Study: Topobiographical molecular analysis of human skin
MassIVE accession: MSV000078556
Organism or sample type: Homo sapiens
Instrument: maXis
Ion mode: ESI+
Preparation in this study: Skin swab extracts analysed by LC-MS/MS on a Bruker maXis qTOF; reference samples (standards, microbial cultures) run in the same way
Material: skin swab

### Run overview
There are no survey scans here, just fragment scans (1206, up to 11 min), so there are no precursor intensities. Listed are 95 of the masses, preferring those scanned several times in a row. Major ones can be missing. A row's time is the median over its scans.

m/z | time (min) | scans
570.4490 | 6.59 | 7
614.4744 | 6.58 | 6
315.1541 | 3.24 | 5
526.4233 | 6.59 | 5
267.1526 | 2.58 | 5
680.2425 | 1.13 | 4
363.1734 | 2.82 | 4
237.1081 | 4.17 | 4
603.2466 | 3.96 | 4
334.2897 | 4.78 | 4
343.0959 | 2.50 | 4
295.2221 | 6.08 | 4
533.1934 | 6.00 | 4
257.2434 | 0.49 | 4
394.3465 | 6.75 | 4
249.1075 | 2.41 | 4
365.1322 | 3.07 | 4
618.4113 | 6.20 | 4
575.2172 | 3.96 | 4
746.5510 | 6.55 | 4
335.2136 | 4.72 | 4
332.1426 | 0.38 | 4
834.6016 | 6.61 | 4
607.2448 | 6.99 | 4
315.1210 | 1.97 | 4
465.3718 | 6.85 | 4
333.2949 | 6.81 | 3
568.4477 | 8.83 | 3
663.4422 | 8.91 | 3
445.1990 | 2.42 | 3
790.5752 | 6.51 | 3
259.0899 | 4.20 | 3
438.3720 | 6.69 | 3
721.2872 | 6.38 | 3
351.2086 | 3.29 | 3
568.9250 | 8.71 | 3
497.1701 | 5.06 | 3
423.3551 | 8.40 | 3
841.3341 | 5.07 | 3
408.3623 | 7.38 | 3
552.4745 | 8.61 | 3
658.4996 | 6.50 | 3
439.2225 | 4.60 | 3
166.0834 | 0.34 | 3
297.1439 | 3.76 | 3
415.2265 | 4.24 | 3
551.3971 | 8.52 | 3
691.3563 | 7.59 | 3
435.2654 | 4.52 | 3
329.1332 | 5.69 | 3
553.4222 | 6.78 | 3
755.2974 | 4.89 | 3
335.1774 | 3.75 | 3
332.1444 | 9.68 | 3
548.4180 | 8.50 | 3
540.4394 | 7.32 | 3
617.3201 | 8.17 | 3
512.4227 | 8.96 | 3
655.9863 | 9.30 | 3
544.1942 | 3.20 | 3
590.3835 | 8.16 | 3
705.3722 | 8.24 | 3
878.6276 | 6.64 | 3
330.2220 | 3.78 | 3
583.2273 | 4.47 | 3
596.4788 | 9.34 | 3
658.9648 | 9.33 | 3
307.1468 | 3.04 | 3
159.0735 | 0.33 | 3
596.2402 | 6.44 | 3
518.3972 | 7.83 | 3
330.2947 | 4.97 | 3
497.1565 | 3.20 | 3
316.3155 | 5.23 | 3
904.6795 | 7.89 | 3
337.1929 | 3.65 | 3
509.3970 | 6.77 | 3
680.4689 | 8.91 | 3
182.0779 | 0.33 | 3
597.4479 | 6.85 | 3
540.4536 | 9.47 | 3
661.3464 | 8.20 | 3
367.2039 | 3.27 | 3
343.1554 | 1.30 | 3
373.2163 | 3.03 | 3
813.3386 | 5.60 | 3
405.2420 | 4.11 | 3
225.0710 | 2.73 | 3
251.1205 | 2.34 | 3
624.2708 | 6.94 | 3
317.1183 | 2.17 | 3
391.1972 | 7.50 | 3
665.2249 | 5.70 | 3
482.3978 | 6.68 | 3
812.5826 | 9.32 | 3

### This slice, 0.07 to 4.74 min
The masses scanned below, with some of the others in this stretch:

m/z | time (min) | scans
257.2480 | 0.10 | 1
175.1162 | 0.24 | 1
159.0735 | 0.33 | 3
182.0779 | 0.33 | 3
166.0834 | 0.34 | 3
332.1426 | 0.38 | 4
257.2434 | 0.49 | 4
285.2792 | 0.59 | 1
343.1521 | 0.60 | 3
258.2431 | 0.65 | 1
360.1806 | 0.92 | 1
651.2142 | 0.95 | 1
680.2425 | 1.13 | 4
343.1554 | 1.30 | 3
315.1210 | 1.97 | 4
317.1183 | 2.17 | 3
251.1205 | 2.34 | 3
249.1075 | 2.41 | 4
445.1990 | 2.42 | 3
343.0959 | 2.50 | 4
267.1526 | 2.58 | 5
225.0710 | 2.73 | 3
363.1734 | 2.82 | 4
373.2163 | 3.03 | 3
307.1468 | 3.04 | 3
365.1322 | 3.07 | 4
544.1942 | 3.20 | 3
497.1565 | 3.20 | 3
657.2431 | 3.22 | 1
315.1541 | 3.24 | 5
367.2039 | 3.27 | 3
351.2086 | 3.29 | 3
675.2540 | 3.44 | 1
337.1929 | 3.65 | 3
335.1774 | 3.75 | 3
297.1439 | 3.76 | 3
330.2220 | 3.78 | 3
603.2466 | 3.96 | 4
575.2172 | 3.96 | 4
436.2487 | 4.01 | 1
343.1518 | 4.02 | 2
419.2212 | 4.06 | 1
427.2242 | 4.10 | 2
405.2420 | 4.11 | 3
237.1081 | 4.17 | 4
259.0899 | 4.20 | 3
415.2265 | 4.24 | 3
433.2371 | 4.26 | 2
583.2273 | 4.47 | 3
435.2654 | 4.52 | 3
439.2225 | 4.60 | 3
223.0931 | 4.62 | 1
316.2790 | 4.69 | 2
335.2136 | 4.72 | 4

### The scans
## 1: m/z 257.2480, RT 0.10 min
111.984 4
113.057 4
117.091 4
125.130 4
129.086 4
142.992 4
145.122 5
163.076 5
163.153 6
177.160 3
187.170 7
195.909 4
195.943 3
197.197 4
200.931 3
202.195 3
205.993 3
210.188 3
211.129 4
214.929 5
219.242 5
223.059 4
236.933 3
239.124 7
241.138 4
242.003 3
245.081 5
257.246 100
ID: Tentative composition C16H33O2+.

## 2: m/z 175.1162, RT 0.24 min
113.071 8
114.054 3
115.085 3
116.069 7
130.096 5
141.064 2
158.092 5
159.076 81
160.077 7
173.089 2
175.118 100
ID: Ion formula C6H15N4O2+; adduct and structure open.

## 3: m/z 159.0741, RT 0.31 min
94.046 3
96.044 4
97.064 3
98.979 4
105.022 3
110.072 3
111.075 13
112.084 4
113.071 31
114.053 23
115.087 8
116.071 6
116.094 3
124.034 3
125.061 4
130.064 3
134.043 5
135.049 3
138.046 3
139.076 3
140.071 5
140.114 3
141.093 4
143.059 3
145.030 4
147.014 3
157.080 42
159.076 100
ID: Tentative composition C6H11N2O3+.

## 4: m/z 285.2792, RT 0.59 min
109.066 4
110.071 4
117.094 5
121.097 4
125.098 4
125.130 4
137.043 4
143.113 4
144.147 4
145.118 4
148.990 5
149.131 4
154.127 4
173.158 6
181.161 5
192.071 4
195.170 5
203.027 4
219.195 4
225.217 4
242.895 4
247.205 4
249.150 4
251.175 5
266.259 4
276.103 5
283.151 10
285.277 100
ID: Tentative composition C18H37O2+. A better scan would help confirm this.

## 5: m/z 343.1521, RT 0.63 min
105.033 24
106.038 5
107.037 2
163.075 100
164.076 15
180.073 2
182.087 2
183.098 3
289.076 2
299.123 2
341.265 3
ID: Likely Di(propylene glycol) dibenzoate, CC(COCC(C)OC(=O)c1ccccc1)OC(=O)c1ccccc1 or a close isomer (C20H22O5, [M+H]+). Class: Benzene and substituted derivatives.
Ranked candidates for C20H22O5 [M+H]+: 0.30 Di(propylene glycol) dibenzoate, CC(COCC(C)OC(=O)c1ccccc1)OC(=O)c1ccccc1 | 0.11 2-(2-benzoyloxypropoxy)propyl benzoate, CC(COC(=O)c1ccccc1)OCC(C)OC(=O)c1ccccc1 | 0.10 3-(3-benzoyloxypropoxy)propyl benzoate, O=C(OCCCOCCCOC(=O)c1ccccc1)c1ccccc1 | 0.09 2-(1-benzoyloxypropan-2-yloxy)propyl benzoate, CC(COC(=O)c1ccccc1)OC(C)COC(=O)c1ccccc1 | 0.40 not listed
Peak assignments: m/z 105.033 C7H5O+ | m/z 163.075 C10H11O2+

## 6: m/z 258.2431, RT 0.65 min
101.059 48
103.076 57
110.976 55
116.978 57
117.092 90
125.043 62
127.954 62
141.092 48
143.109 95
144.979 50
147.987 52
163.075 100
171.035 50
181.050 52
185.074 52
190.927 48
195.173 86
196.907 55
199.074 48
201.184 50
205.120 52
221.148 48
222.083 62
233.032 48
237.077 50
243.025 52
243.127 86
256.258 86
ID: Tentative composition C15H32NO2+.

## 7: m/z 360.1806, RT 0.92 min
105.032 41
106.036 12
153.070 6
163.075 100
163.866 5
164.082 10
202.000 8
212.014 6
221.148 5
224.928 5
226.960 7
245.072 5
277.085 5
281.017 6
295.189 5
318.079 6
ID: Likely Di(propylene glycol) dibenzoate, CC(COCC(C)OC(=O)c1ccccc1)OC(=O)c1ccccc1 or a close isomer (C20H22O5, [M+NH4]+). Class: Benzene and substituted derivatives.
Ranked candidates for C20H22O5 [M+NH4]+: 0.30 Di(propylene glycol) dibenzoate, CC(COCC(C)OC(=O)c1ccccc1)OC(=O)c1ccccc1 | 0.14 2-(2-benzoyloxypropoxy)propyl benzoate, CC(COC(=O)c1ccccc1)OCC(C)OC(=O)c1ccccc1 | 0.06 2-(1-benzoyloxypropan-2-yloxy)propyl benzoate, CC(COC(=O)c1ccccc1)OC(C)COC(=O)c1ccccc1 | 0.04 3-(3-benzoyloxypropoxy)propyl benzoate, O=C(OCCCOCCCOC(=O)c1ccccc1)c1ccccc1 | 0.46 not listed
Peak assignments: m/z 105.032 C7H5O+ | m/z 153.070 C12H9+ | m/z 163.075 C10H11O2+

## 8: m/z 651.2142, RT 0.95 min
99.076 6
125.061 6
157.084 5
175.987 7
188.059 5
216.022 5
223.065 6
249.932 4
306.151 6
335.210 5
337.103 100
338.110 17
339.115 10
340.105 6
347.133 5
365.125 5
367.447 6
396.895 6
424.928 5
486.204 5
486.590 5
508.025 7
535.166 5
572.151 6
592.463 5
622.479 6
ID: Tentative composition C36H36NaO10+. A better scan would help confirm this.
Peak assignments: m/z 125.061 C7H9O2+

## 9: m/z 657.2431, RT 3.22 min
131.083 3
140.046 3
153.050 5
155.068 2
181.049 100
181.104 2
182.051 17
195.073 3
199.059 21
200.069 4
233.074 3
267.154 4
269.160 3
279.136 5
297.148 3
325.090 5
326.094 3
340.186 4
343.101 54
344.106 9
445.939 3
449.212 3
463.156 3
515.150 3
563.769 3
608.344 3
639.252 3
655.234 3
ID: Tentative composition C30H41O16+.
Peak assignments: m/z 181.049 C9H9O4+ | m/z 199.059 C9H11O5+ | m/z 279.136 C19H19O2+ | m/z 325.090 C15H17O8+ | m/z 343.101 C15H19O9+

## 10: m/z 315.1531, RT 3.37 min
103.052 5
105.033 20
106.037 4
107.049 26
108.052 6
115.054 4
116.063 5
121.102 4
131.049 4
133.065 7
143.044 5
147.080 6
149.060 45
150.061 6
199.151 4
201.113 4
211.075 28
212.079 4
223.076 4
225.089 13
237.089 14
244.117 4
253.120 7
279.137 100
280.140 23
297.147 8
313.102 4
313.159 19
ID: Reads as calcium adduct ion (CaC13H27N2O4+).

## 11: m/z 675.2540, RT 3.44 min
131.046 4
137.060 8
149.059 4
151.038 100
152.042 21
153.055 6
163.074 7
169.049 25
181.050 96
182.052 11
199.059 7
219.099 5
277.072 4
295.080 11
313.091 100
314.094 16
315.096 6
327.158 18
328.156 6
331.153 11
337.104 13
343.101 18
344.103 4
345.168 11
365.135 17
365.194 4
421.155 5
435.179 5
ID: Tentatively COc1cc(CC(CO)C(CO)Cc2ccc(OC3OC(COC(=O)c4ccc(O)c(OC)c4)C(O)C(O)C3O)c(OC)c2)ccc1O or a related isomer (C34H42O14, [M+H]+). Class: Lignan glycosides.
Peak assignments: m/z 137.060 C8H9O2+ | m/z 149.059 C9H9O2+ | m/z 151.038 C8H7O3+ | m/z 153.055 C8H9O3+ | m/z 163.074 C10H11O2+ | m/z 169.049 C8H9O4+ | m/z 181.050 C9H9O4+ | m/z 199.059 C9H11O5+ | m/z 219.099 C13H15O3+ | m/z 295.080 C14H15O7+ | m/z 313.091 C14H17O8+ | m/z 327.158 C20H23O4+ | m/z 331.153 C19H23O5+ | m/z 337.104 C20H17O5+ | m/z 343.101 C15H19O9+ | m/z 345.168 C20H25O5+ | m/z 365.135 C22H21O5+ | m/z 365.194 C20H29O6+ | m/z 421.155 C14H29O14+

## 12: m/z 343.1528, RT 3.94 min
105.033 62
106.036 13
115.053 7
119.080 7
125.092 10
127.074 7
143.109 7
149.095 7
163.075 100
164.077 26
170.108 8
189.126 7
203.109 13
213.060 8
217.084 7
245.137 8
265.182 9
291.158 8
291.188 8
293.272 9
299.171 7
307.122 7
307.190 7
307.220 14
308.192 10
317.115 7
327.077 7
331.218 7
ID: Tentatively Di(propylene glycol) dibenzoate, CC(COCC(C)OC(=O)c1ccccc1)OC(=O)c1ccccc1 or a related isomer (C20H22O5, [M+H]+).
Ranked candidates for C20H22O5 [M+H]+: 0.43 Di(propylene glycol) dibenzoate, CC(COCC(C)OC(=O)c1ccccc1)OC(=O)c1ccccc1 | 0.21 2-(2-benzoyloxypropoxy)propyl benzoate, CC(COC(=O)c1ccccc1)OCC(C)OC(=O)c1ccccc1 | 0.11 3-(3-benzoyloxypropoxy)propyl benzoate, O=C(OCCCOCCCOC(=O)c1ccccc1)c1ccccc1 | 0.03 3-(2-benzoyloxypropoxy)propyl benzoate, CC(COCCCOC(=O)c1ccccc1)OC(=O)c1ccccc1 | 0.22 not listed
Peak assignments: m/z 105.033 C7H5O+ | m/z 115.053 C9H7+ | m/z 127.074 C7H11O2+ | m/z 149.095 C10H13O+ | m/z 163.075 C10H11O2+ | m/z 189.126 C13H17O+ | m/z 217.084 C13H13O3+

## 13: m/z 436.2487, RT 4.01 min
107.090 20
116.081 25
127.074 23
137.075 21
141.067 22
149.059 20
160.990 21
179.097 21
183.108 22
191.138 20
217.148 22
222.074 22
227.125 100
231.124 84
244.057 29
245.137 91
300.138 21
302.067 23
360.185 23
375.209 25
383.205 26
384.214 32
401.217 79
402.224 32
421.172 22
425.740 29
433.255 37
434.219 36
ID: Tentative composition C20H38NO9+. A better scan would help confirm this.
Peak assignments: m/z 127.074 C7H11O2+ | m/z 141.067 C11H9+ | m/z 149.059 C9H9O2+ | m/z 222.074 C11H12NO4+ | m/z 227.125 C12H19O4+ | m/z 245.137 C12H21O5+ | m/z 383.205 C20H31O7+ loss of 2 H2O + NH3 | m/z 401.217 C20H33O8+ loss of H2O + NH3

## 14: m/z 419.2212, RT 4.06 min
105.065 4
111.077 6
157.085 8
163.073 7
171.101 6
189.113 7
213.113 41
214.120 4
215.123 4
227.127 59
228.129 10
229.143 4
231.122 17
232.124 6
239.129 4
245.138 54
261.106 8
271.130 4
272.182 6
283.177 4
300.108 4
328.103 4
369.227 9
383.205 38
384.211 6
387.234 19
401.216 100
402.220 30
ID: Tentative composition C20H35O9+.
Peak assignments: m/z 157.085 C8H13O3+ | m/z 163.073 C10H11O2+ | m/z 171.101 C9H15O3+ | m/z 189.113 C9H17O4+ | m/z 213.113 C11H17O4+ | m/z 227.127 C12H19O4+ | m/z 229.143 C12H21O4+ | m/z 231.122 C11H19O5+ | m/z 245.138 C12H21O5+ | m/z 271.130 C17H19O3+ | m/z 383.205 C20H31O7+ loss of 2 H2O | m/z 401.216 C20H33O8+ loss of H2O

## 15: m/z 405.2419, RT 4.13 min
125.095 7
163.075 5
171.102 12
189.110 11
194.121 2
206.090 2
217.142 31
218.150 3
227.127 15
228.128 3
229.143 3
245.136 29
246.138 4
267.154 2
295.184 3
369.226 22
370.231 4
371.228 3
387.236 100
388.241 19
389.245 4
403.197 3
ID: Tentative composition C20H37O8+.
Peak assignments: m/z 125.095 C8H13O+ | m/z 163.075 C10H11O2+ | m/z 171.102 C9H15O3+ | m/z 189.110 C9H17O4+ | m/z 217.142 C11H21O4+ | m/z 227.127 C12H19O4+ | m/z 245.136 C12H21O5+ | m/z 369.226 C20H33O6+ loss of 2 H2O | m/z 387.236 C20H35O7+ loss of H2O

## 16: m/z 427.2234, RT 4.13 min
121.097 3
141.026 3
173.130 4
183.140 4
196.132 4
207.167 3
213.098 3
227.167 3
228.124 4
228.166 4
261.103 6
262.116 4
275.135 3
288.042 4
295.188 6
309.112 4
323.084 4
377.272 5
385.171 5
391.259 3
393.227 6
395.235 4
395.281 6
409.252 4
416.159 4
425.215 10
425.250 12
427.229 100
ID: Tentative composition C21H34F2NaO5+. Another ion of the same compound would help confirm this.

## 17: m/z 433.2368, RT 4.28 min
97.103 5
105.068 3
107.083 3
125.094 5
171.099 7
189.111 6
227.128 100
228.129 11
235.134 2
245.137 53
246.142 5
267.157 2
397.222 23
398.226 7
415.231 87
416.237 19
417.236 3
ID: Tentative composition C21H37O9+.
Peak assignments: m/z 125.094 C8H13O+ | m/z 171.099 C9H15O3+ | m/z 189.111 C9H17O4+ | m/z 227.128 C12H19O4+ | m/z 245.137 C12H21O5+ | m/z 397.222 C21H33O7+ loss of 2 H2O | m/z 415.231 C21H35O8+ loss of H2O

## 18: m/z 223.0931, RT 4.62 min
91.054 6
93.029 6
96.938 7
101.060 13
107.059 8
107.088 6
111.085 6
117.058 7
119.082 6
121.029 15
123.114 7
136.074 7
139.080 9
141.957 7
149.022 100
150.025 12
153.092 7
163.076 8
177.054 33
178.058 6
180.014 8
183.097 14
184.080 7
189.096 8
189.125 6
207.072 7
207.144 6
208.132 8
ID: Tentative composition C10H16NaO4+. Another ion of the same compound would help confirm this.

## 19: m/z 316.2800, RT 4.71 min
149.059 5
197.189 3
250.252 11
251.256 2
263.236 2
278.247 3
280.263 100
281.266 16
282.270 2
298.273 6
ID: Tentative composition C18H38NO3+.
Peak assignments: m/z 250.252 C17H32N+ | m/z 280.263 C18H34NO+ loss of 2 H2O | m/z 298.273 C18H36NO2+ loss of H2O

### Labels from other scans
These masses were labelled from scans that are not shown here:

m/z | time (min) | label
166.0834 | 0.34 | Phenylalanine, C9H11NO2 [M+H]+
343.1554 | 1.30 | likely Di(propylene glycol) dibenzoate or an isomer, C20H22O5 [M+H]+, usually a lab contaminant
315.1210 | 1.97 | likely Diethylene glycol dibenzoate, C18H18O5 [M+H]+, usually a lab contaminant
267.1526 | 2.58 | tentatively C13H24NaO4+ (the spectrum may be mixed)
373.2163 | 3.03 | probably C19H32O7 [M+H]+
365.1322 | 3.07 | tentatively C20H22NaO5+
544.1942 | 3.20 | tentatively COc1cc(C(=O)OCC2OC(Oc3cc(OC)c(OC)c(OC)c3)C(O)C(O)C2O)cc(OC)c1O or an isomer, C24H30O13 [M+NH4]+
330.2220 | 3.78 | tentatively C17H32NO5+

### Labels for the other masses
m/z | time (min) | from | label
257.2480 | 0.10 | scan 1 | tentatively C16H33O2+
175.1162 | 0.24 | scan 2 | probably C6H15N4O2+
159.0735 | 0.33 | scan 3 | tentatively C6H11N2O3+
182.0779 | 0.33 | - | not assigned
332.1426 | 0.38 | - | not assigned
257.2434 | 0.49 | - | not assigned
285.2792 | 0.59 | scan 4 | tentatively C18H37O2+
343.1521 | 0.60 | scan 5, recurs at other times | likely Di(propylene glycol) dibenzoate or an isomer, C20H22O5 [M+H]+, usually a lab contaminant (perhaps background, or a peak's tail)
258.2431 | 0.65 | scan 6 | tentatively C15H32NO2+
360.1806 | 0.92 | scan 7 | likely Di(propylene glycol) dibenzoate or an isomer, C20H22O5 [M+NH4]+, usually a lab contaminant
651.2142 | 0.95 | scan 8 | tentatively C36H36NaO10+
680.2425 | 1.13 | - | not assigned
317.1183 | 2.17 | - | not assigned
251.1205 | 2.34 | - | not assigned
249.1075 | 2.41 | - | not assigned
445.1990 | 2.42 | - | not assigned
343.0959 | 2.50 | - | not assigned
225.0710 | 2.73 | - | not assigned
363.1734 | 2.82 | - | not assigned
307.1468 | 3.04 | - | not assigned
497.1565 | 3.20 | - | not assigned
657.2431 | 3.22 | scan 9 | tentatively C30H41O16+
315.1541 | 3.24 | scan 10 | probably a calcium adduct ion
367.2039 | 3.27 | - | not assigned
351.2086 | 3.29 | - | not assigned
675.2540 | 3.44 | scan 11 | tentatively COc1cc(CC(CO)C(CO)Cc2ccc(OC3OC(COC(=O)c4ccc(O)c(OC)c4)C(O)C(O)C3O)c(OC)c2)ccc1O or an isomer, C34H42O14 [M+H]+
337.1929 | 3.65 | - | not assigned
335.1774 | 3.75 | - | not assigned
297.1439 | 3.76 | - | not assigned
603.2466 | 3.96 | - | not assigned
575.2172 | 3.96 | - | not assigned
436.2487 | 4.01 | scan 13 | tentatively C20H38NO9+
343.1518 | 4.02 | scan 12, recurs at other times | tentatively Di(propylene glycol) dibenzoate or an isomer, C20H22O5 [M+H]+, usually a lab contaminant (perhaps background, or a peak's tail)
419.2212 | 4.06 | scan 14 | tentatively C20H35O9+
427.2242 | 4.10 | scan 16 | tentatively C21H34F2NaO5+
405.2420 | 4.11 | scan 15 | tentatively C20H37O8+
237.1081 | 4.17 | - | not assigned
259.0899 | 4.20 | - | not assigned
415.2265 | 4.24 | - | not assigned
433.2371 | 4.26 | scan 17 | tentatively C21H37O9+
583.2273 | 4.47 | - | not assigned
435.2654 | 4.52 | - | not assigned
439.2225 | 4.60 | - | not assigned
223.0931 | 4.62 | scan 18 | tentatively C10H16NaO4+
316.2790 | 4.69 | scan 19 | tentatively C18H38NO3+
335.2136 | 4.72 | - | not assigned